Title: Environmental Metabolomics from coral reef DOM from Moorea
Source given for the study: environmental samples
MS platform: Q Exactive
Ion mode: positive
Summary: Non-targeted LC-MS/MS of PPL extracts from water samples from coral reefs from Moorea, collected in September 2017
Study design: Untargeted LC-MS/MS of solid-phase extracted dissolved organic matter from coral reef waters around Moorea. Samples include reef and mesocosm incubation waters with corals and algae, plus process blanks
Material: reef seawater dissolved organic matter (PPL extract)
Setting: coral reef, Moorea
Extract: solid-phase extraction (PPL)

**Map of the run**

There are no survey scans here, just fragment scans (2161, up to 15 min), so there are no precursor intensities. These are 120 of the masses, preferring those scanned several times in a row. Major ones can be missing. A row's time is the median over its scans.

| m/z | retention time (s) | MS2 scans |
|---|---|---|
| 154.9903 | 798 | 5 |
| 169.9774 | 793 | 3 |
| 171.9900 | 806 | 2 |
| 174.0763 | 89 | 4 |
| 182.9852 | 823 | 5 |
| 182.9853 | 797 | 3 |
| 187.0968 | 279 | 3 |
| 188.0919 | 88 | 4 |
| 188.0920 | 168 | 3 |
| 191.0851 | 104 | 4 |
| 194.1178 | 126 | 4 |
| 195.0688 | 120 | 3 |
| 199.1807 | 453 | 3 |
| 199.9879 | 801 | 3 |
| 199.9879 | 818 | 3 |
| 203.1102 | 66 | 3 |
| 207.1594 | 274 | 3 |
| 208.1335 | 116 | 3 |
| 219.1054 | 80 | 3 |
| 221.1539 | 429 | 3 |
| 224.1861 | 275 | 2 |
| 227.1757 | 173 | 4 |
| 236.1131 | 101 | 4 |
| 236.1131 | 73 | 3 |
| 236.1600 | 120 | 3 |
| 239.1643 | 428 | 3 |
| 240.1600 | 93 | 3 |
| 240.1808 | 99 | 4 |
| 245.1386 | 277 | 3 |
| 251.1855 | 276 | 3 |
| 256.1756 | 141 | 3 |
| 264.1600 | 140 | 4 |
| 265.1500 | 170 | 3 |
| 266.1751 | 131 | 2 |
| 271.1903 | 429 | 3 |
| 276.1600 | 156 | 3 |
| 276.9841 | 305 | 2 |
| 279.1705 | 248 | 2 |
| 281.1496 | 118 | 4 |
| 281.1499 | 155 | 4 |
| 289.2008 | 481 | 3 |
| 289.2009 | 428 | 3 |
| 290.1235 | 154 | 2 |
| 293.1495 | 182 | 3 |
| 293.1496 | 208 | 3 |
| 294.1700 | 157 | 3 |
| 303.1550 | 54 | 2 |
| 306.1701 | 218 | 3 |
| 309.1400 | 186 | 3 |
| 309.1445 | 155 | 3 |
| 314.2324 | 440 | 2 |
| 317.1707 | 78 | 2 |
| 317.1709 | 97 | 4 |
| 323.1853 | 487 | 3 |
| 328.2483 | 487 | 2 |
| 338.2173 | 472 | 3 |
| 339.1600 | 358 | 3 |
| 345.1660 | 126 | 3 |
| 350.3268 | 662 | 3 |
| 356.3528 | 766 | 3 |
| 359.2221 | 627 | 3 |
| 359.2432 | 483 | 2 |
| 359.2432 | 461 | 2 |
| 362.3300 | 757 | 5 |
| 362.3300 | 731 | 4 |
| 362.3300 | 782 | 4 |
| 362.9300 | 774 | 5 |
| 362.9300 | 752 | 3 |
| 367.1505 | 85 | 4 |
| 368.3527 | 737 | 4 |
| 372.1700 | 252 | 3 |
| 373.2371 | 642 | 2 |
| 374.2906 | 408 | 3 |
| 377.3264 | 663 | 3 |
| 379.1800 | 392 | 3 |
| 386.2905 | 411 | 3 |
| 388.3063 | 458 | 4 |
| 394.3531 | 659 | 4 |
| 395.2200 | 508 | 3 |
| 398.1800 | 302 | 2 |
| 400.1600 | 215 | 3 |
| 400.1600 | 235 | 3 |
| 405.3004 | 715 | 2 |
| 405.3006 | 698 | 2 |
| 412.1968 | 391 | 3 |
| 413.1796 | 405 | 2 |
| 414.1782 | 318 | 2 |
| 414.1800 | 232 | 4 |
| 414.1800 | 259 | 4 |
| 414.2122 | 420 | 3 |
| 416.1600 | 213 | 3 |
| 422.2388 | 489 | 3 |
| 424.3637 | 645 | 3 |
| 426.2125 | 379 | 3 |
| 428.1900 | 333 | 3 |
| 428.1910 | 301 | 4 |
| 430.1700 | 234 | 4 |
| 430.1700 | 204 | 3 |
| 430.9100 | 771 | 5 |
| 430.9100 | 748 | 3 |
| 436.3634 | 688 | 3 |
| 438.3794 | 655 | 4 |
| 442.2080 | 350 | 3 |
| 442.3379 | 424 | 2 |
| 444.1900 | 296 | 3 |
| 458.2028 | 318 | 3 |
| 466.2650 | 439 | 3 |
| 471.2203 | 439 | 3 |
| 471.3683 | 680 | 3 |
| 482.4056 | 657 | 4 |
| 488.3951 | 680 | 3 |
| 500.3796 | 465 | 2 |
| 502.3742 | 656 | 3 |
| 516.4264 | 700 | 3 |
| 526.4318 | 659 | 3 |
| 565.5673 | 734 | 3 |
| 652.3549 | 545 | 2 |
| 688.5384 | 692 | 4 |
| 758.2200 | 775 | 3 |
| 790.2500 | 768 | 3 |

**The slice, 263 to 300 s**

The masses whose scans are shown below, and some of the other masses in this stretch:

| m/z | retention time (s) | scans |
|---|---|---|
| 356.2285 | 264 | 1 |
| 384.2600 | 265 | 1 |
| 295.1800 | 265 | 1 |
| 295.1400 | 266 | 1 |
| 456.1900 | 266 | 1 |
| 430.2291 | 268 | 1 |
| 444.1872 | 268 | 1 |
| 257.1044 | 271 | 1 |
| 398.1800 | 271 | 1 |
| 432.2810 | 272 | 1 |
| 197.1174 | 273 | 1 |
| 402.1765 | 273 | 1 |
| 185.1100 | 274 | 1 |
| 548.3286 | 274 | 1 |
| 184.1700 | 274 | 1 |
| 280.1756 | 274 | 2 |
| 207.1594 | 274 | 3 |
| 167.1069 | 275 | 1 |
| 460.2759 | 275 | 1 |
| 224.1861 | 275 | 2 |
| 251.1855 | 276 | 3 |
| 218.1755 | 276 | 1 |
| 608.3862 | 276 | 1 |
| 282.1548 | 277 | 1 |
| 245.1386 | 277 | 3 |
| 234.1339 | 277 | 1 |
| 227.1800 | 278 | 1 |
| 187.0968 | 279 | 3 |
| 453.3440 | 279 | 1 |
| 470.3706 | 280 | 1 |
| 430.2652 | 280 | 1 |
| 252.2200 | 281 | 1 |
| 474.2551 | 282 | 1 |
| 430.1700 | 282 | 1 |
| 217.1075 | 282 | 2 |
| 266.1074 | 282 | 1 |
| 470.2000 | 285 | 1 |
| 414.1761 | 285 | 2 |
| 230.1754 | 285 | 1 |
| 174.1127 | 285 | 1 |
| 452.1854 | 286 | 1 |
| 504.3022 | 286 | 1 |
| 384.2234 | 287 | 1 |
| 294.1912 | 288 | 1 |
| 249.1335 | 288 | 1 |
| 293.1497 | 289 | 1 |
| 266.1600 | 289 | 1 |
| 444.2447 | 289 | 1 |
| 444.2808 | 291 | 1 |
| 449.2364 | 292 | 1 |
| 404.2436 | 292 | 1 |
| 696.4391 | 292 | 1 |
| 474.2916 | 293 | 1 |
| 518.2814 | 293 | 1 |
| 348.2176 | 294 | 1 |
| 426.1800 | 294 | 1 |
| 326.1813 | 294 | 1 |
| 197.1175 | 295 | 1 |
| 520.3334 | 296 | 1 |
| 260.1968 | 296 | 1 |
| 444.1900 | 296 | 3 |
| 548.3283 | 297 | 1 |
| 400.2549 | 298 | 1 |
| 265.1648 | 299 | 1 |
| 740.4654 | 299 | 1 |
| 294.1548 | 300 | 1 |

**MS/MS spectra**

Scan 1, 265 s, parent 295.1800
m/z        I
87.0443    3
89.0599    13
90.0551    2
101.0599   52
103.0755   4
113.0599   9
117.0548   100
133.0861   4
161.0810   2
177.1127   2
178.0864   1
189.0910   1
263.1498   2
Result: Fragments with one fitting formula: 117.0548 C5H9O3+, 101.0599 C5H9O2+, 89.0599 C4H9O2+. Formula: undetermined. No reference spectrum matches.

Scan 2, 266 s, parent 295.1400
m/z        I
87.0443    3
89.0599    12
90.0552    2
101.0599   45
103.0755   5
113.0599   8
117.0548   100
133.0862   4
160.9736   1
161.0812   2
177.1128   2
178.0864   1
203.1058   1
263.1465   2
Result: Likely formula C12H22O8 ([M+H]+, ion C12H23O8+). Estimated probability 0.86.
Structure candidates for C12H22O8 [M+H]+, most likely first:
COC(=O)COCCOCCOCCOCC(=O)OC: 0.18
O=C(O)CCOCCOCCOCCOCCC(=O)O: 0.06
COCC(=O)OCCOCCOCCOC(=O)COC: 0.03
other: 0.73
Peak assignments:
117.0548 C5H9O3+
113.0599 C6H9O2+
103.0755 C5H11O2+
101.0599 C5H9O2+
89.0599 C4H9O2+

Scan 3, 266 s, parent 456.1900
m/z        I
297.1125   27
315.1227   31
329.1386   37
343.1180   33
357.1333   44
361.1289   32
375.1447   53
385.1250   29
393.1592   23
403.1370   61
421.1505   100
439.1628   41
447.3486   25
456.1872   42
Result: Losses from the precursor: NH3 to 439.1628. Formula: undetermined. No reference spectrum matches.

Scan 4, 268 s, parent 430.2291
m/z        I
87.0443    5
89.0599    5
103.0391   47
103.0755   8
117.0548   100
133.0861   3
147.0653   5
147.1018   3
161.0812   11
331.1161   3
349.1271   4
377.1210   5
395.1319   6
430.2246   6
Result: [M+NH4]+ of C17H32O11, probably COC(=O)COCCOCCOCCOCCOCCOCCOCC(=O)O. Estimated probability 0.72. Class: Carboxylic acids and derivatives.
Structure candidates for C17H32O11 [M+NH4]+, most likely first:
COC(=O)COCCOCCOCCOCCOCCOCCOCC(=O)O: 0.72
other: 0.28
Peak assignments:
430.2246 C17H36NO11+ precursor
161.0812 C7H13O4+
147.0653 C6H11O4+
117.0548 C5H9O3+
103.0755 C5H11O2+
103.0391 C4H7O3+
89.0599 C4H9O2+
87.0443 C4H7O2+

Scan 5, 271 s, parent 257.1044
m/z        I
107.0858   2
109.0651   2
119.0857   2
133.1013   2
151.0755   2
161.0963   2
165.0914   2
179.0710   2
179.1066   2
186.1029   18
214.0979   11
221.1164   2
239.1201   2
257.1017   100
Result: Losses from the precursor: HNCO to 214.0979. Fragments with one fitting formula: 165.0914 C10H13O2+, 151.0755 C9H11O2+, 133.1013 C10H13+, 119.0857 C9H11+, 109.0651 C7H9O+, 107.0858 C8H11+. Formula: undetermined. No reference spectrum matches.

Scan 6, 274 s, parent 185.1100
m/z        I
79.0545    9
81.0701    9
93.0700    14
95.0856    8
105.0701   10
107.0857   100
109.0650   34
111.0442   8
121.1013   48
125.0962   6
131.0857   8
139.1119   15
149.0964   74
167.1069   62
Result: Fragments with one fitting formula: 121.1013 C9H13+, 107.0857 C8H11+, 95.0856 C7H11+, 93.0700 C7H9+, 81.0701 C6H9+, 79.0545 C6H7+. Formula: undetermined. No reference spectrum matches.

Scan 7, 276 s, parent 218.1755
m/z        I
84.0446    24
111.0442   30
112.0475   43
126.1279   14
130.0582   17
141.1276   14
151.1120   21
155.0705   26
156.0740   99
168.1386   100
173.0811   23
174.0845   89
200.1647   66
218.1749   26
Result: Tentative composition C11H24NO3+.

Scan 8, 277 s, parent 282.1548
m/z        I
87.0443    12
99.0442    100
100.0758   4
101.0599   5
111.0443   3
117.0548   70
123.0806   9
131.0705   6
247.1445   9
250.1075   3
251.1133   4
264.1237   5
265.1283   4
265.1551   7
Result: Likely formula C11H20O7 ([M+NH4]+, ion C11H24NO7+). Estimated probability 0.79.
Peak assignments:
131.0705 C6H11O3+
123.0806 C8H11O+
117.0548 C5H9O3+
101.0599 C5H9O2+
99.0442 C5H7O2+
87.0443 C4H7O2+

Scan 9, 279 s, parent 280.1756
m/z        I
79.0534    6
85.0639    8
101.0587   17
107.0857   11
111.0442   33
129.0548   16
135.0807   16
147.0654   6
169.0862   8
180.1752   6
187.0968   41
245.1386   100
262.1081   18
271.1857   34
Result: [M+NH4]+ of C12H22O6; a weak lead is bis(2-hydroxypropyl) hexanedioate, CC(O)COC(=O)CCCCC(=O)OCC(C)O or something close to it. Estimated probability 0.50.
Structure candidates for C12H22O6 [M+NH4]+, most likely first:
bis(2-hydroxypropyl) hexanedioate, CC(O)COC(=O)CCCCC(=O)OCC(C)O: 0.39
bis(1-hydroxypropan-2-yl) hexanedioate, CC(CO)OC(=O)CCCCC(=O)OC(C)CO: 0.07
bis(3-hydroxypropyl) hexanedioate, O=C(CCCCC(=O)OCCCO)OCCCO: 0.04
other: 0.50
Peak assignments:
245.1386 C12H21O5+ loss of H2O + NH3
187.0968 C9H15O4+
169.0862 C9H13O3+
147.0654 C6H11O4+
135.0807 C9H11O+
129.0548 C6H9O3+
111.0442 C6H7O2+
107.0857 C8H11+
85.0639 C5H9O+
79.0534 C6H7+

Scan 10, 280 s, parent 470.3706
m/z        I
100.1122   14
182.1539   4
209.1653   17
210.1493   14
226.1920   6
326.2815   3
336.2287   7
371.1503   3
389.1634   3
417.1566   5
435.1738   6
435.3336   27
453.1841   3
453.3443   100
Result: [M+NH4]+ of C24H44N4O4; best candidate, uncertain: O=C1CCCCC(=O)NCCCCCCNC(=O)CCCCC(=O)NCCCCCCN1. Estimated probability 0.65.
Structure candidates for C24H44N4O4 [M+NH4]+, most likely first:
O=C1CCCCC(=O)NCCCCCCNC(=O)CCCCC(=O)NCCCCCCN1: 0.65
other: 0.35
Peak assignments:
453.3443 C24H45N4O4+ loss of NH3
435.3336 C24H43N4O3+ loss of H2O + NH3
226.1920 C12H24N3O+
210.1493 C12H20NO2+
209.1653 C12H21N2O+
182.1539 C11H20NO+
100.1122 C6H14N+

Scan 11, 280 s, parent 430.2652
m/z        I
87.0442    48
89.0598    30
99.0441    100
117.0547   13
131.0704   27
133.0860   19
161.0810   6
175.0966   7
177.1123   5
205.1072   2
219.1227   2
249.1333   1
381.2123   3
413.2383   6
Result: [M+NH4]+ of C18H36O10; a weak lead is COC(=O)CCOCCOCCOCCOCCOCCOCCOCCO or something close to it. Estimated probability 0.51.
Structure candidates for C18H36O10 [M+NH4]+, most likely first:
COC(=O)CCOCCOCCOCCOCCOCCOCCOCCO: 0.27
other: 0.73
Peak assignments:
413.2383 C18H37O10+ loss of NH3
177.1123 C8H17O4+
175.0966 C8H15O4+
161.0810 C7H13O4+
133.0860 C6H13O3+
131.0704 C6H11O3+
117.0547 C5H9O3+
99.0441 C5H7O2+
89.0598 C4H9O2+
87.0442 C4H7O2+

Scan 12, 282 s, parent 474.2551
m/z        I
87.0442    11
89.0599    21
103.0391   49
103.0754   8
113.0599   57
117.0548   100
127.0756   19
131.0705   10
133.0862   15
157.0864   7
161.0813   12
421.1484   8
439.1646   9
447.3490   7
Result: [M+NH4]+ of C19H36O12; a weak lead is COC(=O)COCCOCCOCCOCCOCCOCCOCCOCC(=O)O or something close to it. Estimated probability 0.51. Class: Carboxylic acids and derivatives.
Structure candidates for C19H36O12 [M+NH4]+, most likely first:
COC(=O)COCCOCCOCCOCCOCCOCCOCCOCC(=O)O: 0.21
other: 0.79
Peak assignments:
161.0813 C7H13O4+
157.0864 C8H13O3+
133.0862 C6H13O3+
131.0705 C6H11O3+
127.0756 C7H11O2+
117.0548 C5H9O3+
113.0599 C6H9O2+
103.0754 C5H11O2+
103.0391 C4H7O3+
89.0599 C4H9O2+
87.0442 C4H7O2+

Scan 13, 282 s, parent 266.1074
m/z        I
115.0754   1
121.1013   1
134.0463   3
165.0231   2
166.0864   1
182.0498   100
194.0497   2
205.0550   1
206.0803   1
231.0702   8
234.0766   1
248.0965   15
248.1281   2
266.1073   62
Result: [M+H]+ of C11H15N5OS, probably CSc1nc(NCC=C(C)CO)c2[nH]cnc2n1. Estimated probability 0.80.
Structure candidates for C11H15N5OS [M+H]+, most likely first:
CSc1nc(NCC=C(C)CO)c2[nH]cnc2n1: 0.80
other: 0.20
Peak assignments:
266.1073 C11H16N5OS+ precursor
248.0965 C11H14N5S+ loss of H2O
231.0702 C11H11N4S+ loss of H2O + NH3
182.0498 C6H8N5S+ loss of C5H8O

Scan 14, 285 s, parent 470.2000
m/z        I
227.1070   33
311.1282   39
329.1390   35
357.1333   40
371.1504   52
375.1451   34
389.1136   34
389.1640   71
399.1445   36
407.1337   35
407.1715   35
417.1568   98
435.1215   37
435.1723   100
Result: Formula: undetermined. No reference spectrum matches.

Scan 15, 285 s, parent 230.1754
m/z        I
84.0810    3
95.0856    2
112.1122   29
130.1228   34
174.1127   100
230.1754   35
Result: [M+H]+ of C12H23NO3, probably Icaridin, CCC(C)OC(=O)N1CCCCC1CCO. Estimated probability 0.81.
Structure candidates for C12H23NO3 [M+H]+, most likely first:
Icaridin, CCC(C)OC(=O)N1CCCCC1CCO: 0.81
other: 0.19
Peak assignments:
230.1754 C12H24NO3+ precursor
174.1127 C8H16NO3+ loss of C4H8
130.1228 C7H16NO+
112.1122 C7H14N+

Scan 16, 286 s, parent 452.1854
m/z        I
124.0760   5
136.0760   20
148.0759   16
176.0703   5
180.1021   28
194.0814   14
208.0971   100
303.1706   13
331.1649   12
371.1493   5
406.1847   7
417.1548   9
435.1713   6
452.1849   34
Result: Likely formula C21H29N3O6S ([M+H]+, ion C21H30N3O6S+). Estimated probability 0.77.
Peak assignments:
452.1849 C21H30N3O6S+ precursor
331.1649 C18H23N2O4+
303.1706 C17H23N2O3+
208.0971 C11H14NO3+
194.0814 C10H12NO3+
180.1021 C10H14NO2+
176.0703 C10H10NO2+
148.0759 C9H10NO+
136.0760 C8H10NO+
124.0760 C7H10NO+

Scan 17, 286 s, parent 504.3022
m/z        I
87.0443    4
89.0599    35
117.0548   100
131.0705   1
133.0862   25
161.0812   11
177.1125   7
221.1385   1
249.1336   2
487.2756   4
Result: [M+NH4]+ of C21H42O12, probably COC(=O)COCCOCCOCCOCCOCCOCCOCCOCCOCCO. Estimated probability 0.79.
Structure candidates for C21H42O12 [M+NH4]+, most likely first:
COC(=O)COCCOCCOCCOCCOCCOCCOCCOCCOCCO: 0.79
other: 0.21
Peak assignments:
177.1125 C8H17O4+
161.0812 C7H13O4+
133.0862 C6H13O3+
117.0548 C5H9O3+
89.0599 C4H9O2+
87.0443 C4H7O2+

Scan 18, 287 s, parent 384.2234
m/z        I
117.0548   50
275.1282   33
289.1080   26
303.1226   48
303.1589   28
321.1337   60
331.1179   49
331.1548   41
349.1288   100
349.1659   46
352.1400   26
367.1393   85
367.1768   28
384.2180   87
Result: Fragments with one fitting formula: 117.0548 C5H9O3+. Formula: undetermined. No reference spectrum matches.

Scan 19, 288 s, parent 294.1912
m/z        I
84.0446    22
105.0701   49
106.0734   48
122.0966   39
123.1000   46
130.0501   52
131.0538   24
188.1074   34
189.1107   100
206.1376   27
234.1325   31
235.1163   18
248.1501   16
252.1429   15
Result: Tentative composition C13H28NO6+. Another ion of the same compound would help confirm this.

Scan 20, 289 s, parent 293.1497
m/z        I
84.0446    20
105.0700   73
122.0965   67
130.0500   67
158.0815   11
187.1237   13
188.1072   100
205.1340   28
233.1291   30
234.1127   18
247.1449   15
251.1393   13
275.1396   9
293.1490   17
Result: [M+H]+ of C15H20N2O4, probably 2-acetamido-5-oxo-5-(2-phenylethylamino)pentanoic acid, CC(=O)NC(CCC(=O)NCCc1ccccc1)C(=O)O. Estimated probability 0.70.
Structure candidates for C15H20N2O4 [M+H]+, most likely first:
2-acetamido-5-oxo-5-(2-phenylethylamino)pentanoic acid, CC(=O)NC(CCC(=O)NCCc1ccccc1)C(=O)O: 0.70
other: 0.30
Peak assignments:
293.1490 C15H21N2O4+ precursor
275.1396 C15H19N2O3+ loss of H2O
251.1393 C13H19N2O3+ loss of C2H2O
247.1449 C14H19N2O2+ loss of CH2O2
234.1127 C13H16NO3+ loss of C2H5NO
233.1291 C13H17N2O2+ loss of C2H4O2
205.1340 C12H17N2O+ loss of C3H4O3
188.1072 C12H14NO+
187.1237 C12H15N2+
158.0815 C7H12NO3+
130.0500 C5H8NO3+
122.0965 C8H12N+
105.0700 C8H9+
84.0446 C4H6NO+

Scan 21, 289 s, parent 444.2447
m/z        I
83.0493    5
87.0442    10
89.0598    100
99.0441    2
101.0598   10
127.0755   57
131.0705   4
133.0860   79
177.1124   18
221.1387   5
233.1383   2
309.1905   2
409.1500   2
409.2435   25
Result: Tentative composition C18H38NO11+. Estimated probability 0.53.
Peak assignments:
221.1387 C10H21O5+
177.1124 C8H17O4+
133.0860 C6H13O3+
127.0755 C7H11O2+
101.0598 C5H9O2+
89.0598 C4H9O2+
87.0442 C4H7O2+
83.0493 C5H7O+

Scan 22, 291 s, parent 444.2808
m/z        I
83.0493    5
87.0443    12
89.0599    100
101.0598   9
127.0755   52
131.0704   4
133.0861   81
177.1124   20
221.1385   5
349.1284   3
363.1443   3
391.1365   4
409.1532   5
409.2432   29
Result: Likely formula C19H38O10 ([M+NH4]+, ion C19H42NO10+). Estimated probability 0.89.
Peak assignments:
409.2432 C19H37O9+ loss of H2O + NH3
221.1385 C10H21O5+
177.1124 C8H17O4+
133.0861 C6H13O3+
127.0755 C7H11O2+
101.0598 C5H9O2+
89.0599 C4H9O2+
87.0443 C4H7O2+
83.0493 C5H7O+

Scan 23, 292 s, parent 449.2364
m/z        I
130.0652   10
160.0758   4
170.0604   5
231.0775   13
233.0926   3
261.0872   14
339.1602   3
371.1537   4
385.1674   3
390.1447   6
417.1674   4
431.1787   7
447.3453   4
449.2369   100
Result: Comes out with scan 22, and the two masses fit one molecule, C19H38O10, as [M+NH4]+ there and [M+Na]+ here. That would make the ion C19H38NaO10+.

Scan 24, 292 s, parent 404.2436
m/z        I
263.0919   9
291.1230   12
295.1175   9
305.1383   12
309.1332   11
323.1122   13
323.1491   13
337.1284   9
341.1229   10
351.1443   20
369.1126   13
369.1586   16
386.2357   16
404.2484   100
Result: Formula: undetermined. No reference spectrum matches.

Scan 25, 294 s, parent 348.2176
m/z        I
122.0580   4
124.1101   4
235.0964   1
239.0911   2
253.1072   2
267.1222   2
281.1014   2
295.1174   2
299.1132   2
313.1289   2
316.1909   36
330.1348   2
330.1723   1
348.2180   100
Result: Tentative composition C20H30NO4+. Estimated probability 0.66.
Peak assignments:
348.2180 C20H30NO4+ precursor
316.1909 C19H26NO3+ loss of CH4O

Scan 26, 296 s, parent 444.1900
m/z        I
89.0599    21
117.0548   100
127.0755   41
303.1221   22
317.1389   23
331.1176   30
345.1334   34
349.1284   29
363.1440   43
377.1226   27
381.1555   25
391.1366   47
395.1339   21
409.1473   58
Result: Fragments with one fitting formula: 127.0755 C7H11O2+, 117.0548 C5H9O3+, 89.0599 C4H9O2+. Commonly read as 89.0599 (polyethylene glycol unit), though other structures fit. Formula: undetermined. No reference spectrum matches.

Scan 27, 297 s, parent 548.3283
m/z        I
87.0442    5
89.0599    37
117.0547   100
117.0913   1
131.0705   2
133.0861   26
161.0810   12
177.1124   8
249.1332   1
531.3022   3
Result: [M+NH4]+ of C23H46O13, probably COC(=O)COCCOCCOCCOCCOCCOCCOCCOCCOCCOCCO. Estimated probability 0.73.
Structure candidates for C23H46O13 [M+NH4]+, most likely first:
COC(=O)COCCOCCOCCOCCOCCOCCOCCOCCOCCOCCO: 0.73
O=C(O)CCOCCOCCOCCOCCOCCOCCOCCOCCOCCOCCO: 0.04
other: 0.23
Peak assignments:
177.1124 C8H17O4+
161.0810 C7H13O4+
133.0861 C6H13O3+
117.0547 C5H9O3+
89.0599 C4H9O2+
87.0442 C4H7O2+

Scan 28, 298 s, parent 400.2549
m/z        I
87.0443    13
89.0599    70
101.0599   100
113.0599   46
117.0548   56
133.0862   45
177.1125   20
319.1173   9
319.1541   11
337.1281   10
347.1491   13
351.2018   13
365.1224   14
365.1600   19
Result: Likely formula C17H34O9 ([M+NH4]+, ion C17H38NO9+). Estimated probability 0.94.
Peak assignments:
351.2018 C16H31O8+
177.1125 C8H17O4+
133.0862 C6H13O3+
117.0548 C5H9O3+
113.0599 C6H9O2+
101.0599 C5H9O2+
89.0599 C4H9O2+
87.0443 C4H7O2+

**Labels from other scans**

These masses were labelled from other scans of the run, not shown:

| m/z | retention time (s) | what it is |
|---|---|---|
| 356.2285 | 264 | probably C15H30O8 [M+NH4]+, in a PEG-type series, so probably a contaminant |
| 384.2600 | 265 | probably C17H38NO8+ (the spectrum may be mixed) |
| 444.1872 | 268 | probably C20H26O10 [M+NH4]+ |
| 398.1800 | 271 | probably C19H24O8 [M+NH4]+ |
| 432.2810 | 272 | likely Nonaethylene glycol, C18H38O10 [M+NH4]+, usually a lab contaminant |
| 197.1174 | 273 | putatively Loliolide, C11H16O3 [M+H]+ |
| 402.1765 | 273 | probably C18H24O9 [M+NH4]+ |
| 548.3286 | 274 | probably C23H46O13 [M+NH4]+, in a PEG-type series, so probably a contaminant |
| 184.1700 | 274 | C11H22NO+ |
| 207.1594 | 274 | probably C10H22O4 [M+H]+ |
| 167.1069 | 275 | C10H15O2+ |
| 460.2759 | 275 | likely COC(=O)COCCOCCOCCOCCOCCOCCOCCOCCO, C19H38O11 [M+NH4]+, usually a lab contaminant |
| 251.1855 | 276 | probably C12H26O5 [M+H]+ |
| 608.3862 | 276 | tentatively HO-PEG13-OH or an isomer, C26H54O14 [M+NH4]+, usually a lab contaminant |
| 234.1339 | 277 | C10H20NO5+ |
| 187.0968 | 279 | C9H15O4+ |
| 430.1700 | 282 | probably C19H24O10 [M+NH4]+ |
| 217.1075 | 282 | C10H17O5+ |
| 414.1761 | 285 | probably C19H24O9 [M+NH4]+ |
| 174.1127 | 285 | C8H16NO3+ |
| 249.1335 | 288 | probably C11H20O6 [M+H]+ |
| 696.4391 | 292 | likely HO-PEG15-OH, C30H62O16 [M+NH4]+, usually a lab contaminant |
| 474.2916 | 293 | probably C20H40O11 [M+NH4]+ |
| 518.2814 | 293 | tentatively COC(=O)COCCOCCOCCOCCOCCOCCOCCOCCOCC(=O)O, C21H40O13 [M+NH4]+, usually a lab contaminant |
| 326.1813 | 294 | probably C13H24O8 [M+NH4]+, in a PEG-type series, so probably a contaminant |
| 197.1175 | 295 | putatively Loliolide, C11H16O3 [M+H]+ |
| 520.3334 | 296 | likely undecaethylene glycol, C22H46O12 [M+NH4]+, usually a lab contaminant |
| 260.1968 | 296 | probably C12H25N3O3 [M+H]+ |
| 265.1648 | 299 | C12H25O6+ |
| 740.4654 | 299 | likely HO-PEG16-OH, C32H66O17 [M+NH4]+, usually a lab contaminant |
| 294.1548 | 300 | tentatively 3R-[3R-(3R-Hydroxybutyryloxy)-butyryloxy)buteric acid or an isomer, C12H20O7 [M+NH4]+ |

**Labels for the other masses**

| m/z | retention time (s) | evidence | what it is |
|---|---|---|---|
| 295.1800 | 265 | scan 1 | unknown |
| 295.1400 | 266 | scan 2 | probably C12H22O8 [M+H]+ |
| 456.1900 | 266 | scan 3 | unknown |
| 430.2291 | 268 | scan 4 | likely COC(=O)COCCOCCOCCOCCOCCOCCOCC(=O)O, C17H32O11 [M+NH4]+, usually a lab contaminant |
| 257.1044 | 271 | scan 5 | unknown |
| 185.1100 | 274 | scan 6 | unknown |
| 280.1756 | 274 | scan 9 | tentatively bis(2-hydroxypropyl) hexanedioate or an isomer, C12H22O6 [M+NH4]+, usually a lab contaminant |
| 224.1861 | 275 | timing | probably [M+NH4]+ of the molecule that gives 207.1594 (C10H22O4) |
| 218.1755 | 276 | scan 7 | tentatively C11H24NO3+ |
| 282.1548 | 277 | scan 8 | probably C11H20O7 [M+NH4]+, in a PEG-type series, so probably a contaminant |
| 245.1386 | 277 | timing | probably [M+H-H2O]+ of the molecule that gives 280.1756 (tentatively bis(2-hydroxypropyl) hexanedioate or an isomer), usually a lab contaminant |
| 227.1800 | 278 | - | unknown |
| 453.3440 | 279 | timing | probably [M+H]+ of the molecule that gives 470.3706 (tentatively O=C1CCCCC(=O)NCCCCCCNC(=O)CCCCC(=O)NCCCCCCN1), usually a lab contaminant |
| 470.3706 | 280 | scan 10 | tentatively O=C1CCCCC(=O)NCCCCCCNC(=O)CCCCC(=O)NCCCCCCN1, C24H44N4O4 [M+NH4]+, usually a lab contaminant |
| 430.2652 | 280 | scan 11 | tentatively COC(=O)CCOCCOCCOCCOCCOCCOCCOCCO or an isomer, C18H36O10 [M+NH4]+, usually a lab contaminant |
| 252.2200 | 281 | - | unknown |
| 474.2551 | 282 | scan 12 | tentatively COC(=O)COCCOCCOCCOCCOCCOCCOCCOCC(=O)O or an isomer, C19H36O12 [M+NH4]+, usually a lab contaminant |
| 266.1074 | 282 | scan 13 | likely CSc1nc(NCC=C(C)CO)c2[nH]cnc2n1, C11H15N5OS [M+H]+ |
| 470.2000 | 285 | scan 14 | unknown |
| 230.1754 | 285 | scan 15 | likely Icaridin, C12H23NO3 [M+H]+ |
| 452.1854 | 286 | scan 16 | probably C21H29N3O6S [M+H]+ |
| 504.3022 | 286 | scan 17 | likely COC(=O)COCCOCCOCCOCCOCCOCCOCCOCCOCCO, C21H42O12 [M+NH4]+, usually a lab contaminant |
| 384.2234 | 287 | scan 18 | unknown |
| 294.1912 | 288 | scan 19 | tentatively C13H28NO6+ |
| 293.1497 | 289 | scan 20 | likely 2-acetamido-5-oxo-5-(2-phenylethylamino)pentanoic acid, C15H20N2O4 [M+H]+ |
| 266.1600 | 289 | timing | probably [M+NH4]+ of the molecule that gives 249.1335 (C11H20O6) |
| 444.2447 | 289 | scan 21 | tentatively C18H38NO11+ |
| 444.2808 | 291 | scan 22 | probably C19H38O10 [M+NH4]+, in a PEG-type series, so probably a contaminant |
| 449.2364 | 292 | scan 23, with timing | probably [M+Na]+ of the molecule that gives 444.2808 (C19H38O10), in a PEG-type series, so probably a contaminant |
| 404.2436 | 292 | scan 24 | unknown |
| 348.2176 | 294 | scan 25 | tentatively C20H30NO4+ |
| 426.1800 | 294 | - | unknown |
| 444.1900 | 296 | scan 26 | unknown |
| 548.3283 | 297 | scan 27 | likely COC(=O)COCCOCCOCCOCCOCCOCCOCCOCCOCCOCCO, C23H46O13 [M+NH4]+, usually a lab contaminant |
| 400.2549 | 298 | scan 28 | probably C17H34O9 [M+NH4]+, in a PEG-type series, so probably a contaminant |

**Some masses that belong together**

- At 274 s, 2 masses probably come from one molecule, tentatively bis(2-hydroxypropyl) hexanedioate or an isomer (C12H22O6), usually a lab contaminant: 280.1756 [M+NH4]+ and 245.1386 [M+H-H2O]+.
- At 274 s, 2 masses probably come from one molecule, C10H22O4: 207.1594 [M+H]+ and 224.1861 [M+NH4]+.
- At 280 s, 2 masses probably come from one molecule, tentatively O=C1CCCCC(=O)NCCCCCCNC(=O)CCCCC(=O)NCCCCCCN1 (C24H44N4O4), usually a lab contaminant: 470.3706 [M+NH4]+ and 453.3440 [M+H]+.
- At 288 s, 2 masses probably come from one molecule, C11H20O6: 249.1335 [M+H]+ and 266.1600 [M+NH4]+.
- At 291 s, 2 masses probably come from one molecule, C19H38O10, in a PEG-type series, so probably a contaminant: 444.2808 [M+NH4]+ and 449.2364 [M+Na]+.